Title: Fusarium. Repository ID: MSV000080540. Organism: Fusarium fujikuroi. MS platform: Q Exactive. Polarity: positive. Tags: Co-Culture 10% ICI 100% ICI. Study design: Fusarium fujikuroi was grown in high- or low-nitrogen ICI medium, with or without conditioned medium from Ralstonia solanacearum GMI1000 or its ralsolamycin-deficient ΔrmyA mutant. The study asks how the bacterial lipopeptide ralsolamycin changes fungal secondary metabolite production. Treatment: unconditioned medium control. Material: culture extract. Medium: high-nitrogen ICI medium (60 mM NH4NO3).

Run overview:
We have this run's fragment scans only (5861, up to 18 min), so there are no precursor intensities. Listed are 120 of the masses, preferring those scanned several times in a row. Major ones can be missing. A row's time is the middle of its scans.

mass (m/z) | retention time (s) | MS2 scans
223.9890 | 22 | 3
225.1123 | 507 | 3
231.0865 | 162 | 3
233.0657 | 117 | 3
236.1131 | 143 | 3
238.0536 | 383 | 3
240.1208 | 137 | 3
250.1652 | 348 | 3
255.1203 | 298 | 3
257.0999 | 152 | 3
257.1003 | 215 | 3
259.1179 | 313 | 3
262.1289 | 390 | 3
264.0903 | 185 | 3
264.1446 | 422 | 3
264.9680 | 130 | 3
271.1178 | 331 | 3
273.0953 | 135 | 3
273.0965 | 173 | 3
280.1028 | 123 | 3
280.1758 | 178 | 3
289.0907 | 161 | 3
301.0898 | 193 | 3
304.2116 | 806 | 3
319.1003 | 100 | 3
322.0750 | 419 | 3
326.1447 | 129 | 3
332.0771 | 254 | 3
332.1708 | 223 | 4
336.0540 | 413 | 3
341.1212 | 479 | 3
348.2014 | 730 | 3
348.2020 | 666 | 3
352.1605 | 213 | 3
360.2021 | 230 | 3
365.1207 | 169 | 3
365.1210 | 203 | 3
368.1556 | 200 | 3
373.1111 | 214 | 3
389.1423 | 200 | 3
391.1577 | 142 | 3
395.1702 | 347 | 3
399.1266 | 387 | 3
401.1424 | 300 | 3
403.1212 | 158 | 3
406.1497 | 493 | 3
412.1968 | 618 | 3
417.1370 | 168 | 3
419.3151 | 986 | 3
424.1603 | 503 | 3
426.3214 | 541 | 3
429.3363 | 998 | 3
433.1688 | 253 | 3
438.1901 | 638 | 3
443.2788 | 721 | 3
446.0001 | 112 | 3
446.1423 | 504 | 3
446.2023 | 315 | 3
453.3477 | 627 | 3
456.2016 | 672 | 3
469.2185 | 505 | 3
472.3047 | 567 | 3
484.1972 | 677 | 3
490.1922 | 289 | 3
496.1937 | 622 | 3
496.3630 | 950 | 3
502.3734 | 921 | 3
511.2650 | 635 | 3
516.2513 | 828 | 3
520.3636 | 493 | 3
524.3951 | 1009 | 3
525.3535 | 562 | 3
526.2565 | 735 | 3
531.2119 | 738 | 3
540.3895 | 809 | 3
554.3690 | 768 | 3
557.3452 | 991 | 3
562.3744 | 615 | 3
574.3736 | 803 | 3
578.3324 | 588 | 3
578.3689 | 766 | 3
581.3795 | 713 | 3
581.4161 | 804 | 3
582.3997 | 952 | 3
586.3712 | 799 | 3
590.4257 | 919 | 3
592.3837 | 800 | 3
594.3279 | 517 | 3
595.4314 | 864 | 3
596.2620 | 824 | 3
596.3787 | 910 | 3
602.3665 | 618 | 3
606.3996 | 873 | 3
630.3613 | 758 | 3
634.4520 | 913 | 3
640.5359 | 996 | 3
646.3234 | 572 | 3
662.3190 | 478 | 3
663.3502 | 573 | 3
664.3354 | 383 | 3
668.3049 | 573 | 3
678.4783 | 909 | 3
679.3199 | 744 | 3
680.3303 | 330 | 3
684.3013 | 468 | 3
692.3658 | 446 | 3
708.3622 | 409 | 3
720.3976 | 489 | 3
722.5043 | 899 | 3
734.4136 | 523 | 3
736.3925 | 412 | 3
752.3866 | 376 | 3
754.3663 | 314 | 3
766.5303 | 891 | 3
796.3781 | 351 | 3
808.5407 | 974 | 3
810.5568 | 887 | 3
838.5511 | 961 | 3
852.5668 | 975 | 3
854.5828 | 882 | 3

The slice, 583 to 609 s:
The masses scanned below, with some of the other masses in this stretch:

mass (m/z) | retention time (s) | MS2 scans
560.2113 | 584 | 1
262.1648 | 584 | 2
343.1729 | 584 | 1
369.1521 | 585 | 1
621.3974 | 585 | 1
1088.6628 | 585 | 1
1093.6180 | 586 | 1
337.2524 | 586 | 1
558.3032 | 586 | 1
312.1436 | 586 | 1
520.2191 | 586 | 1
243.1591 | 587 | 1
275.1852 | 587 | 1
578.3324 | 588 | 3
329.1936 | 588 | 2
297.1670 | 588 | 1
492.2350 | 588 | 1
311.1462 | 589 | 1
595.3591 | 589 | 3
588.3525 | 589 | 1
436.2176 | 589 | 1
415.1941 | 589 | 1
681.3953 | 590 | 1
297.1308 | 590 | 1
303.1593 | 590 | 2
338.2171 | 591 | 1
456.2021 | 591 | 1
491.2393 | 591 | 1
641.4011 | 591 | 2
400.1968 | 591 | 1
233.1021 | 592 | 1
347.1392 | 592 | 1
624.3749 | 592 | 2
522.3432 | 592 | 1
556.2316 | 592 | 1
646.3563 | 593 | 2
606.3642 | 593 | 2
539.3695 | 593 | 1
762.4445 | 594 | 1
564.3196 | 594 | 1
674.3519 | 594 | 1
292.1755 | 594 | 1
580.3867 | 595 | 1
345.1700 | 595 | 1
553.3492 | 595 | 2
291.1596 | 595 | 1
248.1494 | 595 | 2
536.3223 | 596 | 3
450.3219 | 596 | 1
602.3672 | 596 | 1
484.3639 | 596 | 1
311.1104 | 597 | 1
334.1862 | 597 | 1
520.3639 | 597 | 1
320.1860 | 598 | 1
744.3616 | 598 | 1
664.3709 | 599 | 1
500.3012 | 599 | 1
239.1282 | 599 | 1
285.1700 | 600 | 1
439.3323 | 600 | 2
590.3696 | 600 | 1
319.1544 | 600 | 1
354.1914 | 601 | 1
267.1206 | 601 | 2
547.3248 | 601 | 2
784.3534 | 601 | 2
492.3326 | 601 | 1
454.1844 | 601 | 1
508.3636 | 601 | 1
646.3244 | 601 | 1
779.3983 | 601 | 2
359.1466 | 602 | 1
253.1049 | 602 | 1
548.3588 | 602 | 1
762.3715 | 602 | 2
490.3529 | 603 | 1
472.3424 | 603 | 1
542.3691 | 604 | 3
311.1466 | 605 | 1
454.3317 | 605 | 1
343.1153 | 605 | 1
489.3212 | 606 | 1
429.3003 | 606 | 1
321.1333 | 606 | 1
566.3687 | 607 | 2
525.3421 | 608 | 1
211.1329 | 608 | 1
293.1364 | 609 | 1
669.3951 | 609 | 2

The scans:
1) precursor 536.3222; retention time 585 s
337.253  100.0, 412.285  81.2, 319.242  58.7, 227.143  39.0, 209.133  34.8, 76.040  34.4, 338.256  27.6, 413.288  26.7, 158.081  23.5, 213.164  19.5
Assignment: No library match. No confident formula.

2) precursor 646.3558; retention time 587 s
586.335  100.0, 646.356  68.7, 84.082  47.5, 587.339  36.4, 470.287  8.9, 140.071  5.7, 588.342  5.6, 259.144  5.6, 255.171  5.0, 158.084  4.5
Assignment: Fragment formulas: 586.335 C31H49NNaO8+, 470.287 C26H41NNaO5+, 140.071 C7H10NO2+, 84.082 C5H10N+. Ion C33H53NNaO10+, likely [M+Na]+ of C33H53NO10; structure open. (p = 0.76)

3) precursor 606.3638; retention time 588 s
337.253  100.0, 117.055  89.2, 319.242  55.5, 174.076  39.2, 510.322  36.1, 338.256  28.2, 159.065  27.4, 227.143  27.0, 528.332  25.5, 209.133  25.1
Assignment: Fragments: 337.253 C24H33O+, 319.242 C24H31+, 117.055 C5H9O3+. The ion is C33H52NO9+. (p = 0.95) Class: Steroids and steroid derivatives.

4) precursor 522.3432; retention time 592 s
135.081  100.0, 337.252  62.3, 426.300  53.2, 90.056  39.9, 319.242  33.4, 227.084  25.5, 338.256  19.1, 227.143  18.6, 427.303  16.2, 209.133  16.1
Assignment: Assigned ions: 426.300 C27H40NO3+, 227.143 C16H19O+, 135.081 C9H11O+, 90.056 C3H8NO2+. Ion C29H48NO7+, likely [M+H]+ of C29H47NO7; structure open. (p = 0.93) Class: Steroids and steroid derivatives.

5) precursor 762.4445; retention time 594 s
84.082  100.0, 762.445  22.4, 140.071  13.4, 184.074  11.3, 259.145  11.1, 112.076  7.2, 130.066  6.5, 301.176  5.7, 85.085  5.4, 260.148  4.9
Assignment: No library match. No confident formula. Small ions: 140.071 C7H10NO2+, 130.066 C9H8N+, 112.076 C6H10NO+, 84.082 C5H10N+.

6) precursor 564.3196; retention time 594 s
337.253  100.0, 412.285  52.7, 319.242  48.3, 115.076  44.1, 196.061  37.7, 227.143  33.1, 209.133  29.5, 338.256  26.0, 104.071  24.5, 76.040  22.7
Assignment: Assigned product ions: 412.285 C26H38NO3+, 337.253 C24H33O+. Ion formula probably C27H50NO9S+. (p = 0.54)

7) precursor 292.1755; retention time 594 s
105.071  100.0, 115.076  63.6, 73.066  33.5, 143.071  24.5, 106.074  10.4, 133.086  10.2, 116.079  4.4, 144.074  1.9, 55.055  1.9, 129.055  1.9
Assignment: Assigned ions: 115.076 C6H11O2+, 105.071 C8H9+, 73.066 C4H9O+. Ion C13H26NO6+, likely [M+NH4]+ of C13H22O6; structure open. (p = 0.94) Class: Carboxylic acids and derivatives.

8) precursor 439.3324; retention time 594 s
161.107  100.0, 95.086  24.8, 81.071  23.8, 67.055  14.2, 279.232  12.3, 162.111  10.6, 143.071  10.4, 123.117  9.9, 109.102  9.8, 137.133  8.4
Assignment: Assigned ions: 161.107 C10H13N2+, 95.086 C7H11+, 81.071 C6H9+, 67.055 C5H7+. Ion formula probably C28H43N2O2+. (p = 0.50)

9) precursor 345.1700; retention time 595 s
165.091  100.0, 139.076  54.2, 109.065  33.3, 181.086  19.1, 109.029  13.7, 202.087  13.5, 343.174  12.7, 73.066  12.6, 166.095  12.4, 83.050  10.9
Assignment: Fragments: 181.086 C10H13O3+, 165.091 C10H13O2+, 139.076 C8H11O2+, 109.065 C7H9O+. Ion C20H25O5+, likely [M+H]+ of C20H24O5; structure open. (p = 0.82)

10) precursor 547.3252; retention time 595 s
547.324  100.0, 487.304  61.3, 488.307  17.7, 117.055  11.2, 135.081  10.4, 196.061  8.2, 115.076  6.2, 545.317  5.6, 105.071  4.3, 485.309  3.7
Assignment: Ion C29H48NaO8+, likely [M+Na]+ of C29H48O8; structure open. This scan alone may not settle the call. (p = 0.80)

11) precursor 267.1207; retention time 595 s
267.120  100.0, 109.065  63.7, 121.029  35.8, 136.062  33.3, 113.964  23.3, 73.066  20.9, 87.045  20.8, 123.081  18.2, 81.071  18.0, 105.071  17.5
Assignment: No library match. No confident formula. Small ions: 123.081 C8H11O+, 109.065 C7H9O+, 105.071 C8H9+, 87.045 C4H7O2+, 81.071 C6H9+.

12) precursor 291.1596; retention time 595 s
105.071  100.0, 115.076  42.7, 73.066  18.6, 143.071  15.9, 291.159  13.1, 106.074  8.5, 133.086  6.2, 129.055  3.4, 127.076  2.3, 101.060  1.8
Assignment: Assigned ions: 115.076 C6H11O2+, 105.071 C8H9+, 73.066 C4H9O+. The ion is C17H23O4+. (p = 0.98)

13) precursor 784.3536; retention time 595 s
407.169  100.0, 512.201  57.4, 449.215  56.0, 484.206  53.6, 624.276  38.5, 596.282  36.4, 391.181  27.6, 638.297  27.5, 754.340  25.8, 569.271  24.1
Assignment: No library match. No confident formula. Mass differences fit C6H10O4 to 638.297.

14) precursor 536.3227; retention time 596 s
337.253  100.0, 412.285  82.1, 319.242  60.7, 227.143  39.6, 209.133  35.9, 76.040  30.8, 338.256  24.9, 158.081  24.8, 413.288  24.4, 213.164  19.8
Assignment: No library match. No confident formula. Small ions: 76.040 C2H6NO2+.

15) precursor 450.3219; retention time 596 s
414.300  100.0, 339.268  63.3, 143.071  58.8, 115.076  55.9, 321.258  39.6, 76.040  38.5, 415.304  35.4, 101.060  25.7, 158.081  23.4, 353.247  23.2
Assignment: Peaks explained: 414.300 C26H40NO3+, 339.268 C24H35O+, 321.258 C24H33+, 115.076 C6H11O2+, 101.060 C5H9O2+, 76.040 C2H6NO2+. [M+H]+ of C26H43NO5, probably glycodeoxycholic acid, CC(CCC(=O)NCC(=O)O)C1CCC2C3CCC4CC(O)CCC4(C)C3CC(O)C12C. (p = 0.77). Class: Steroids and steroid derivatives.
Structure candidates for C26H43NO5 [M+H]+, most likely first: glycodeoxycholic acid, CC(CCC(=O)NCC(=O)O)C1CCC2C3CCC4CC(O)CCC4(C)C3CC(O)C12C (0.77) | not listed (0.23)

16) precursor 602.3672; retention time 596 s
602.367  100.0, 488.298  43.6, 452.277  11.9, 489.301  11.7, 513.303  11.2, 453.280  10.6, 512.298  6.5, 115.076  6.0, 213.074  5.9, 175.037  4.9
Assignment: Assigned product ions: 512.298 C28H43NNaO6+, 488.298 C26H43NNaO6+, 452.277 C26H39NNaO4+. Ion C32H53NNaO8+, likely [M+Na]+ of C32H53NO8; structure open. (p = 0.87)

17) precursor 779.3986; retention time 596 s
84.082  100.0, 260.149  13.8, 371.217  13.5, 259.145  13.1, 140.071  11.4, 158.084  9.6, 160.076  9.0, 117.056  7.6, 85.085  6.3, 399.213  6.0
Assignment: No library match. No confident formula. Small ions: 140.071 C7H10NO2+, 117.056 C5H9O3+, 84.082 C5H10N+.

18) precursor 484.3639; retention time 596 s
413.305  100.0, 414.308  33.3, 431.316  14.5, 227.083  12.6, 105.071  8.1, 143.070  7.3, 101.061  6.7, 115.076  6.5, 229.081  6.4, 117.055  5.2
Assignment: Assigned ions: 431.316 C27H43O4+, 413.305 C27H41O3+. Ion C27H50NO6+, likely [M+NH4]+ of C27H46O6; structure open. (p = 0.76) Class: Steroids and steroid derivatives.

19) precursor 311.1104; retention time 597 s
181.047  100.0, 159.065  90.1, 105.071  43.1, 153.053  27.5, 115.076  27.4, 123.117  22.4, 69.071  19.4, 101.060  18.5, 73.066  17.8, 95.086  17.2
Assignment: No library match. No confident formula. Small ions: 123.117 C9H15+, 115.076 C6H11O2+, 105.071 C8H9+, 101.060 C5H9O2+, 95.086 C7H11+.

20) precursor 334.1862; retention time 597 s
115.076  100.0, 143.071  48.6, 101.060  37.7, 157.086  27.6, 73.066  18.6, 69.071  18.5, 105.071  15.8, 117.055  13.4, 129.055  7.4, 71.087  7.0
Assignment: Peaks explained: 157.086 C8H13O3+, 115.076 C6H11O2+, 105.071 C8H9+, 101.060 C5H9O2+, 73.066 C4H9O+, 69.071 C5H9+. Ion C15H28NO7+, likely [M+NH4]+ of C15H24O7; structure open. (p = 0.85)

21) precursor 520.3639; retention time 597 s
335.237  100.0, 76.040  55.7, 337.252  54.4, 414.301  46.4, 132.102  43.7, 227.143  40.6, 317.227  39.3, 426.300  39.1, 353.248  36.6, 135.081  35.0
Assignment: Assigned ions: 414.301 C26H40NO3+, 227.143 C16H19O+, 132.102 C6H14NO2+, 76.040 C2H6NO2+. Ion formula probably C30H50NO6+. (p = 0.57) Class: Steroids and steroid derivatives.

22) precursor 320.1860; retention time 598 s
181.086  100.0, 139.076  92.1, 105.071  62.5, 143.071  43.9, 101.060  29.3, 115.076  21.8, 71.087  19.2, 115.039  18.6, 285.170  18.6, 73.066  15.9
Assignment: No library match. Ranked ion formulas (unconfirmed): C18H26NO4+ 0.66. Assuming C18H26NO4+: fragments: 181.086 C10H13O3+, 139.076 C8H11O2+, 115.076 C6H11O2+, 105.071 C8H9+, 101.060 C5H9O2+, 71.087 C5H11+.

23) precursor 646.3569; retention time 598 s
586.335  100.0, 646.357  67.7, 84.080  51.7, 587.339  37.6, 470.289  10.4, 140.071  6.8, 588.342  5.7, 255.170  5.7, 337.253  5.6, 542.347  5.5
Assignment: Fragment formulas: 586.335 C31H49NNaO8+, 470.289 C26H41NNaO5+, 140.071 C7H10NO2+, 84.080 C5H10N+. Ion C33H53NNaO10+, likely [M+Na]+ of C33H53NO10; structure open. (p = 0.76)

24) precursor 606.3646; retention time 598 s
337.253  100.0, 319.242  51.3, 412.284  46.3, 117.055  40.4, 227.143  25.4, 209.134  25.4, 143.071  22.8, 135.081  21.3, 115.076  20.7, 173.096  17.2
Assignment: Peaks explained: 412.284 C26H38NO3+, 337.253 C24H33O+, 319.242 C24H31+, 117.055 C5H9O3+. The ion is C33H52NO9+. (p = 0.95) Class: Steroids and steroid derivatives.

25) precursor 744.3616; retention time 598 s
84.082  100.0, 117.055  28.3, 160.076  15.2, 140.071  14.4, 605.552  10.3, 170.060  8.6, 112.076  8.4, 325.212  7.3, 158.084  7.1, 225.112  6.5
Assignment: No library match. No confident formula. Small ions: 140.071 C7H10NO2+, 117.055 C5H9O3+, 112.076 C6H10NO+, 84.082 C5H10N+.

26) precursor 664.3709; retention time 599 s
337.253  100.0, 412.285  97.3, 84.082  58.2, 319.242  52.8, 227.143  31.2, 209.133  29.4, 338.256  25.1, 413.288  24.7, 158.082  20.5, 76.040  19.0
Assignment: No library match. No confident formula. Small ions: 158.082 C7H12NO3+, 84.082 C5H10N+, 76.040 C2H6NO2+.

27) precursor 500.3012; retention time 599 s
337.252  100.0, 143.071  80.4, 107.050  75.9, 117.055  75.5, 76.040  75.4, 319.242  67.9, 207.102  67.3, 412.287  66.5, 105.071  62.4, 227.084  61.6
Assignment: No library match. No confident formula. Small ions: 117.055 C5H9O3+, 107.050 C7H7O+, 105.071 C8H9+, 76.040 C2H6NO2+.

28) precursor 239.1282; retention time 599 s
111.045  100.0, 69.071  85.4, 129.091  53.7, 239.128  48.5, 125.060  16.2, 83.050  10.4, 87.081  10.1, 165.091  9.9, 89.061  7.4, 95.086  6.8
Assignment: Peaks explained: 111.045 C6H7O2+, 69.071 C5H9+. Ion C13H19O4+, likely [M+H]+ of C13H18O4; structure open. (p = 0.86)

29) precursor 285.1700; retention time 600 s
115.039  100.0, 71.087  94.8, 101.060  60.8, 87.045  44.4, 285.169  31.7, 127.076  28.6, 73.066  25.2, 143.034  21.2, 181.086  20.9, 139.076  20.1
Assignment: Peaks explained: 115.039 C5H7O3+, 101.060 C5H9O2+, 87.045 C4H7O2+, 71.087 C5H11+. Ion formula probably C15H25O5+. (p = 0.52)

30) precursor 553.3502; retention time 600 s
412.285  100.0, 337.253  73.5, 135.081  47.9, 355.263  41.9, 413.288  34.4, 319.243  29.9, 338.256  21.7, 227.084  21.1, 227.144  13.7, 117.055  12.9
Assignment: Assigned product ions: 412.285 C26H38NO3+, 355.263 C24H35O2+, 135.081 C9H11O+. Ion formula probably C29H49N2O8+. (p = 0.56)

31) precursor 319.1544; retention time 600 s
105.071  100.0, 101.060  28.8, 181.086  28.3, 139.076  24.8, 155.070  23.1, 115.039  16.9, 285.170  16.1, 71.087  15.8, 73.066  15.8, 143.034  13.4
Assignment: Ion formula probably C18H23O5+. This ion alone may not settle the call. (p = 0.55)

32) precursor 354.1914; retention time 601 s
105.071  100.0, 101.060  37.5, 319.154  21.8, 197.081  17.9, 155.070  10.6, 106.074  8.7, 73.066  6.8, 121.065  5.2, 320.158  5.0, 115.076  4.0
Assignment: Fragment formulas: 319.154 C18H23O5+, 197.081 C10H13O4+, 155.070 C8H11O3+, 105.071 C8H9+, 101.060 C5H9O2+, 73.066 C4H9O+. Ion C18H28NO6+, likely [M+NH4]+ of C18H24O6; structure open. (p = 0.90)

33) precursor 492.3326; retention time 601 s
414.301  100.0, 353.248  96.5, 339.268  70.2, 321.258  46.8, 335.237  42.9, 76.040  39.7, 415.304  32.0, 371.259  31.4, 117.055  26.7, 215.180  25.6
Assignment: Fragments: 414.301 C26H40NO3+, 371.259 C24H35O3+, 339.268 C24H35O+, 215.180 C16H23+, 117.055 C5H9O3+, 76.040 C2H6NO2+. Ion C28H46NO6+, likely [M+H]+ of C28H45NO6; structure open. (p = 0.93) Class: Steroids and steroid derivatives.

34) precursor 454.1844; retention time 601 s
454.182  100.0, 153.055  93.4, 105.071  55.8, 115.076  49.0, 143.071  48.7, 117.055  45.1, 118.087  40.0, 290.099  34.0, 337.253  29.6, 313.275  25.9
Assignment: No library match. No confident formula. Small ions: 118.087 C5H12NO2+, 117.055 C5H9O3+, 115.076 C6H11O2+, 105.071 C8H9+.

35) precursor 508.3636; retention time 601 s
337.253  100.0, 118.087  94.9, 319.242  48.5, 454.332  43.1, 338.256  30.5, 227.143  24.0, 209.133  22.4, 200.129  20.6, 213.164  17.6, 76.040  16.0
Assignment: The ion is C29H50NO6+. (p = 1.00) Class: Steroids and steroid derivatives.

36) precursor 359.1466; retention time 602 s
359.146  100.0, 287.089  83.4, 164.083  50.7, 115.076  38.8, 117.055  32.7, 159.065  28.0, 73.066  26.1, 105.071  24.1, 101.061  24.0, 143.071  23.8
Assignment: Elutes with scan 32, and the two masses fit one molecule, C18H24O6, as [M+NH4]+ there and [M+Na]+ here. The ion is then C18H24NaO6+.

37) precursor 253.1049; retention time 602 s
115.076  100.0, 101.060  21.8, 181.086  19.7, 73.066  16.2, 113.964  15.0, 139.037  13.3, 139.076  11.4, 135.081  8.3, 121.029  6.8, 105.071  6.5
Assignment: Ion C11H18NaO5+, likely [M+Na]+ of C11H18O5; structure open. This ion alone may not settle the call. (p = 0.80)

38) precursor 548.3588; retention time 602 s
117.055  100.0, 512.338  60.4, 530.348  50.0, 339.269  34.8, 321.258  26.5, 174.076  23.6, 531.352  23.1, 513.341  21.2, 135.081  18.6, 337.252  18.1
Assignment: Ion formula probably C31H50NO7+. This ion alone may not settle the call. (p = 0.84)

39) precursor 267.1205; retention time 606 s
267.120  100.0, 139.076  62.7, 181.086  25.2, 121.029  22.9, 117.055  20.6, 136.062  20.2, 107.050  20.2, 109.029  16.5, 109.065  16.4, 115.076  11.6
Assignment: Ion C12H20NaO5+, likely [M+Na]+ of C12H20O5; structure open. This ion alone may not settle the call. (p = 0.78)

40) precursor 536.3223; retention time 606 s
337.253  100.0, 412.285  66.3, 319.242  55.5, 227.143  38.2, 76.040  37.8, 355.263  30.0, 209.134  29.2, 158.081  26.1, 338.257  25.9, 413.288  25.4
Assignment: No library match. No confident formula.

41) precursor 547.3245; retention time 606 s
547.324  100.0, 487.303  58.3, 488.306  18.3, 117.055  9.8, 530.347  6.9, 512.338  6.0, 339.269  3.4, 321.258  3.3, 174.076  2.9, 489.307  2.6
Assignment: Assigned product ions: 487.303 C27H44NaO6+, 339.269 C24H35O+, 117.055 C5H9O3+. Ion C29H48NaO8+, likely [M+Na]+ of C29H48O8; structure open. (p = 0.93) Class: Steroids and steroid derivatives.

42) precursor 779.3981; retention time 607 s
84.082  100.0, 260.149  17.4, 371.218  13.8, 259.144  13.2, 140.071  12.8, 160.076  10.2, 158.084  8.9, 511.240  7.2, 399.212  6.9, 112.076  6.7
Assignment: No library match. No confident formula. Small ions: 140.071 C7H10NO2+, 112.076 C6H10NO+, 84.082 C5H10N+.

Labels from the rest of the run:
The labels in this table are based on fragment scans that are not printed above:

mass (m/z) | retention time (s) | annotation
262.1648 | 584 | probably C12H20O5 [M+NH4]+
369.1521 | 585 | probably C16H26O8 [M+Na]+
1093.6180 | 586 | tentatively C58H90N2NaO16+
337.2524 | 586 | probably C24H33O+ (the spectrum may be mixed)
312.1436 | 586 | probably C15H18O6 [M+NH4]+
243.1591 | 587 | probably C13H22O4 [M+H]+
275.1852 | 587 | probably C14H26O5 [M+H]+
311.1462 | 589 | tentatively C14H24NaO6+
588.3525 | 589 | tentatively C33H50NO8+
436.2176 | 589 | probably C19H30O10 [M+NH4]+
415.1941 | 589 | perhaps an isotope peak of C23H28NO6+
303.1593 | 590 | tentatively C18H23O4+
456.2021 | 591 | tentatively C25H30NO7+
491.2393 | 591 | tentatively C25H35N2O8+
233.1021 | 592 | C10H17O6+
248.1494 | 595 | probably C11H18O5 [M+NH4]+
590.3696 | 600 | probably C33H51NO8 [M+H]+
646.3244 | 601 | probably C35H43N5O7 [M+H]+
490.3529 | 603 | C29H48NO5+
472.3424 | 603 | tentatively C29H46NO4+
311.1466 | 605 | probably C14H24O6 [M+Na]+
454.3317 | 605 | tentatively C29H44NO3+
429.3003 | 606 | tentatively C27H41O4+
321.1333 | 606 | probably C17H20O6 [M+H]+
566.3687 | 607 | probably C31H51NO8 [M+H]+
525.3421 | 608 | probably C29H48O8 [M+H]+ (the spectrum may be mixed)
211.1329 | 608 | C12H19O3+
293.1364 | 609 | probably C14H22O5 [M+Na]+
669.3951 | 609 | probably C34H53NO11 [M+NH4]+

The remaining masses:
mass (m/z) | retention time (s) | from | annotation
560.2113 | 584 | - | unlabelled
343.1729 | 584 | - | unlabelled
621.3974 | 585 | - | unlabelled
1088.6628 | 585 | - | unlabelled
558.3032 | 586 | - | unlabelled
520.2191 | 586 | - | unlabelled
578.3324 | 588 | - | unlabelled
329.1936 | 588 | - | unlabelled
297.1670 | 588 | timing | probably [M+Na]+ of the molecule that gives 275.1852 (C14H26O5)
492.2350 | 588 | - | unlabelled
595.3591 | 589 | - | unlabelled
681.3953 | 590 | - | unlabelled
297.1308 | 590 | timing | probably [M+Na]+ of the molecule that gives 292.1755 (C13H22O6)
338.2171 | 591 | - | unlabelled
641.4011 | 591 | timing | probably [M+NH4]+ of the molecule that gives 646.3563 (C33H53NO10)
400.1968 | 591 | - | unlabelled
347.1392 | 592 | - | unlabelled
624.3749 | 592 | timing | probably [M+H]+ of the molecule that gives 646.3563 (C33H53NO10)
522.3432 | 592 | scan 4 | probably C29H47NO7 [M+H]+
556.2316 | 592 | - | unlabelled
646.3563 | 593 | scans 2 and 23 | probably C33H53NO10 [M+Na]+
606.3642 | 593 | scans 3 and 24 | C33H52NO9+
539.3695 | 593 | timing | probably [M+NH4]+ of the molecule that gives 522.3432 (C29H47NO7)
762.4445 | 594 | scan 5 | unlabelled
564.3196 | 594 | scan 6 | tentatively C27H50NO9S+
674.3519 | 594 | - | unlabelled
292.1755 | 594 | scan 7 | probably C13H22O6 [M+NH4]+
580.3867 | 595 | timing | probably [M+H]+ of the molecule that gives 602.3672 (C32H53NO8)
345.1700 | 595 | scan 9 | probably C20H24O5 [M+H]+
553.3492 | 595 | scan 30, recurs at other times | tentatively C29H49N2O8+ (perhaps background, or a peak's tail)
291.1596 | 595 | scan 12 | C17H23O4+
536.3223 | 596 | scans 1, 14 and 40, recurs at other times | unlabelled (perhaps background, or a peak's tail)
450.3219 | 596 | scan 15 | likely glycodeoxycholic acid, C26H43NO5 [M+H]+
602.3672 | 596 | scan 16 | probably C32H53NO8 [M+Na]+
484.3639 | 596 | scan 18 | probably C27H46O6 [M+NH4]+
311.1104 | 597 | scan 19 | unlabelled
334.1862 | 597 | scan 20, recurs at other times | probably C15H24O7 [M+NH4]+ (perhaps background, or a peak's tail)
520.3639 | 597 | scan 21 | tentatively C30H50NO6+
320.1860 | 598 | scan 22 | unlabelled
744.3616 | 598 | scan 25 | unlabelled
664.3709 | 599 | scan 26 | unlabelled
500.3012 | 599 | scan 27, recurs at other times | unlabelled (perhaps background, or a peak's tail)
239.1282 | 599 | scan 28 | probably C13H18O4 [M+H]+
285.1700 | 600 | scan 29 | tentatively C15H25O5+
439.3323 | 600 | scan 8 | tentatively C28H43N2O2+
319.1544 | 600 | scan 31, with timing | probably [M+H-H2O]+ of the molecule that gives 354.1914 (C18H24O6)
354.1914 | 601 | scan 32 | probably C18H24O6 [M+NH4]+
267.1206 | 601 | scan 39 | probably C12H20O5 [M+Na]+
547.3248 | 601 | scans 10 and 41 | probably C29H48O8 [M+Na]+
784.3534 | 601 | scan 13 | unlabelled
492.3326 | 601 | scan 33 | probably C28H45NO6 [M+H]+
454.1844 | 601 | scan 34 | unlabelled
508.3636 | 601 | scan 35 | C29H50NO6+
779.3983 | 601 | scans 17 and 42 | unlabelled
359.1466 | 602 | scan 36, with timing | probably [M+Na]+ of the molecule that gives 354.1914 (C18H24O6)
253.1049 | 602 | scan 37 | probably C11H18O5 [M+Na]+
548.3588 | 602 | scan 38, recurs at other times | tentatively C31H50NO7+ (perhaps background, or a peak's tail)
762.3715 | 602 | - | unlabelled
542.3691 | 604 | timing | probably [M+NH4]+ of the molecule that gives 547.3248 (C29H48O8)
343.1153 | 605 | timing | probably [M+Na]+ of the molecule that gives 321.1333 (C17H20O6)
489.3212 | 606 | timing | probably [M+H-2H2O]+ of the molecule that gives 525.3421 (C29H48O8)

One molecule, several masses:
- At 587 s, 2 masses probably come from one molecule, C14H26O5: 275.1852 [M+H]+ and 297.1670 [M+Na]+.
- At 592 s, 2 masses probably come from one molecule, C29H47NO7: 522.3432 [M+H]+ and 539.3695 [M+NH4]+.
- At 593 s, 3 masses probably come from one molecule, C33H53NO10: 646.3563 [M+Na]+, 624.3749 [M+H]+ and 641.4011 [M+NH4]+.
- At 594 s, 2 masses probably come from one molecule, C13H22O6: 292.1755 [M+NH4]+ and 297.1308 [M+Na]+.
- At 596 s, 2 masses probably come from one molecule, C32H53NO8: 602.3672 [M+Na]+ and 580.3867 [M+H]+.
- At 601 s, 3 masses probably come from one molecule, C18H24O6: 354.1914 [M+NH4]+, 359.1466 [M+Na]+ and 319.1544 [M+H-H2O]+.
- At 601 s, 2 masses probably come from one molecule, C29H48O8: 547.3248 [M+Na]+ and 542.3691 [M+NH4]+.
- At 606 s, 2 masses probably come from one molecule, C17H20O6: 321.1333 [M+H]+ and 343.1153 [M+Na]+.
- At 608 s, 2 masses probably come from one molecule, C29H48O8: 525.3421 [M+H]+ and 489.3212 [M+H-2H2O]+.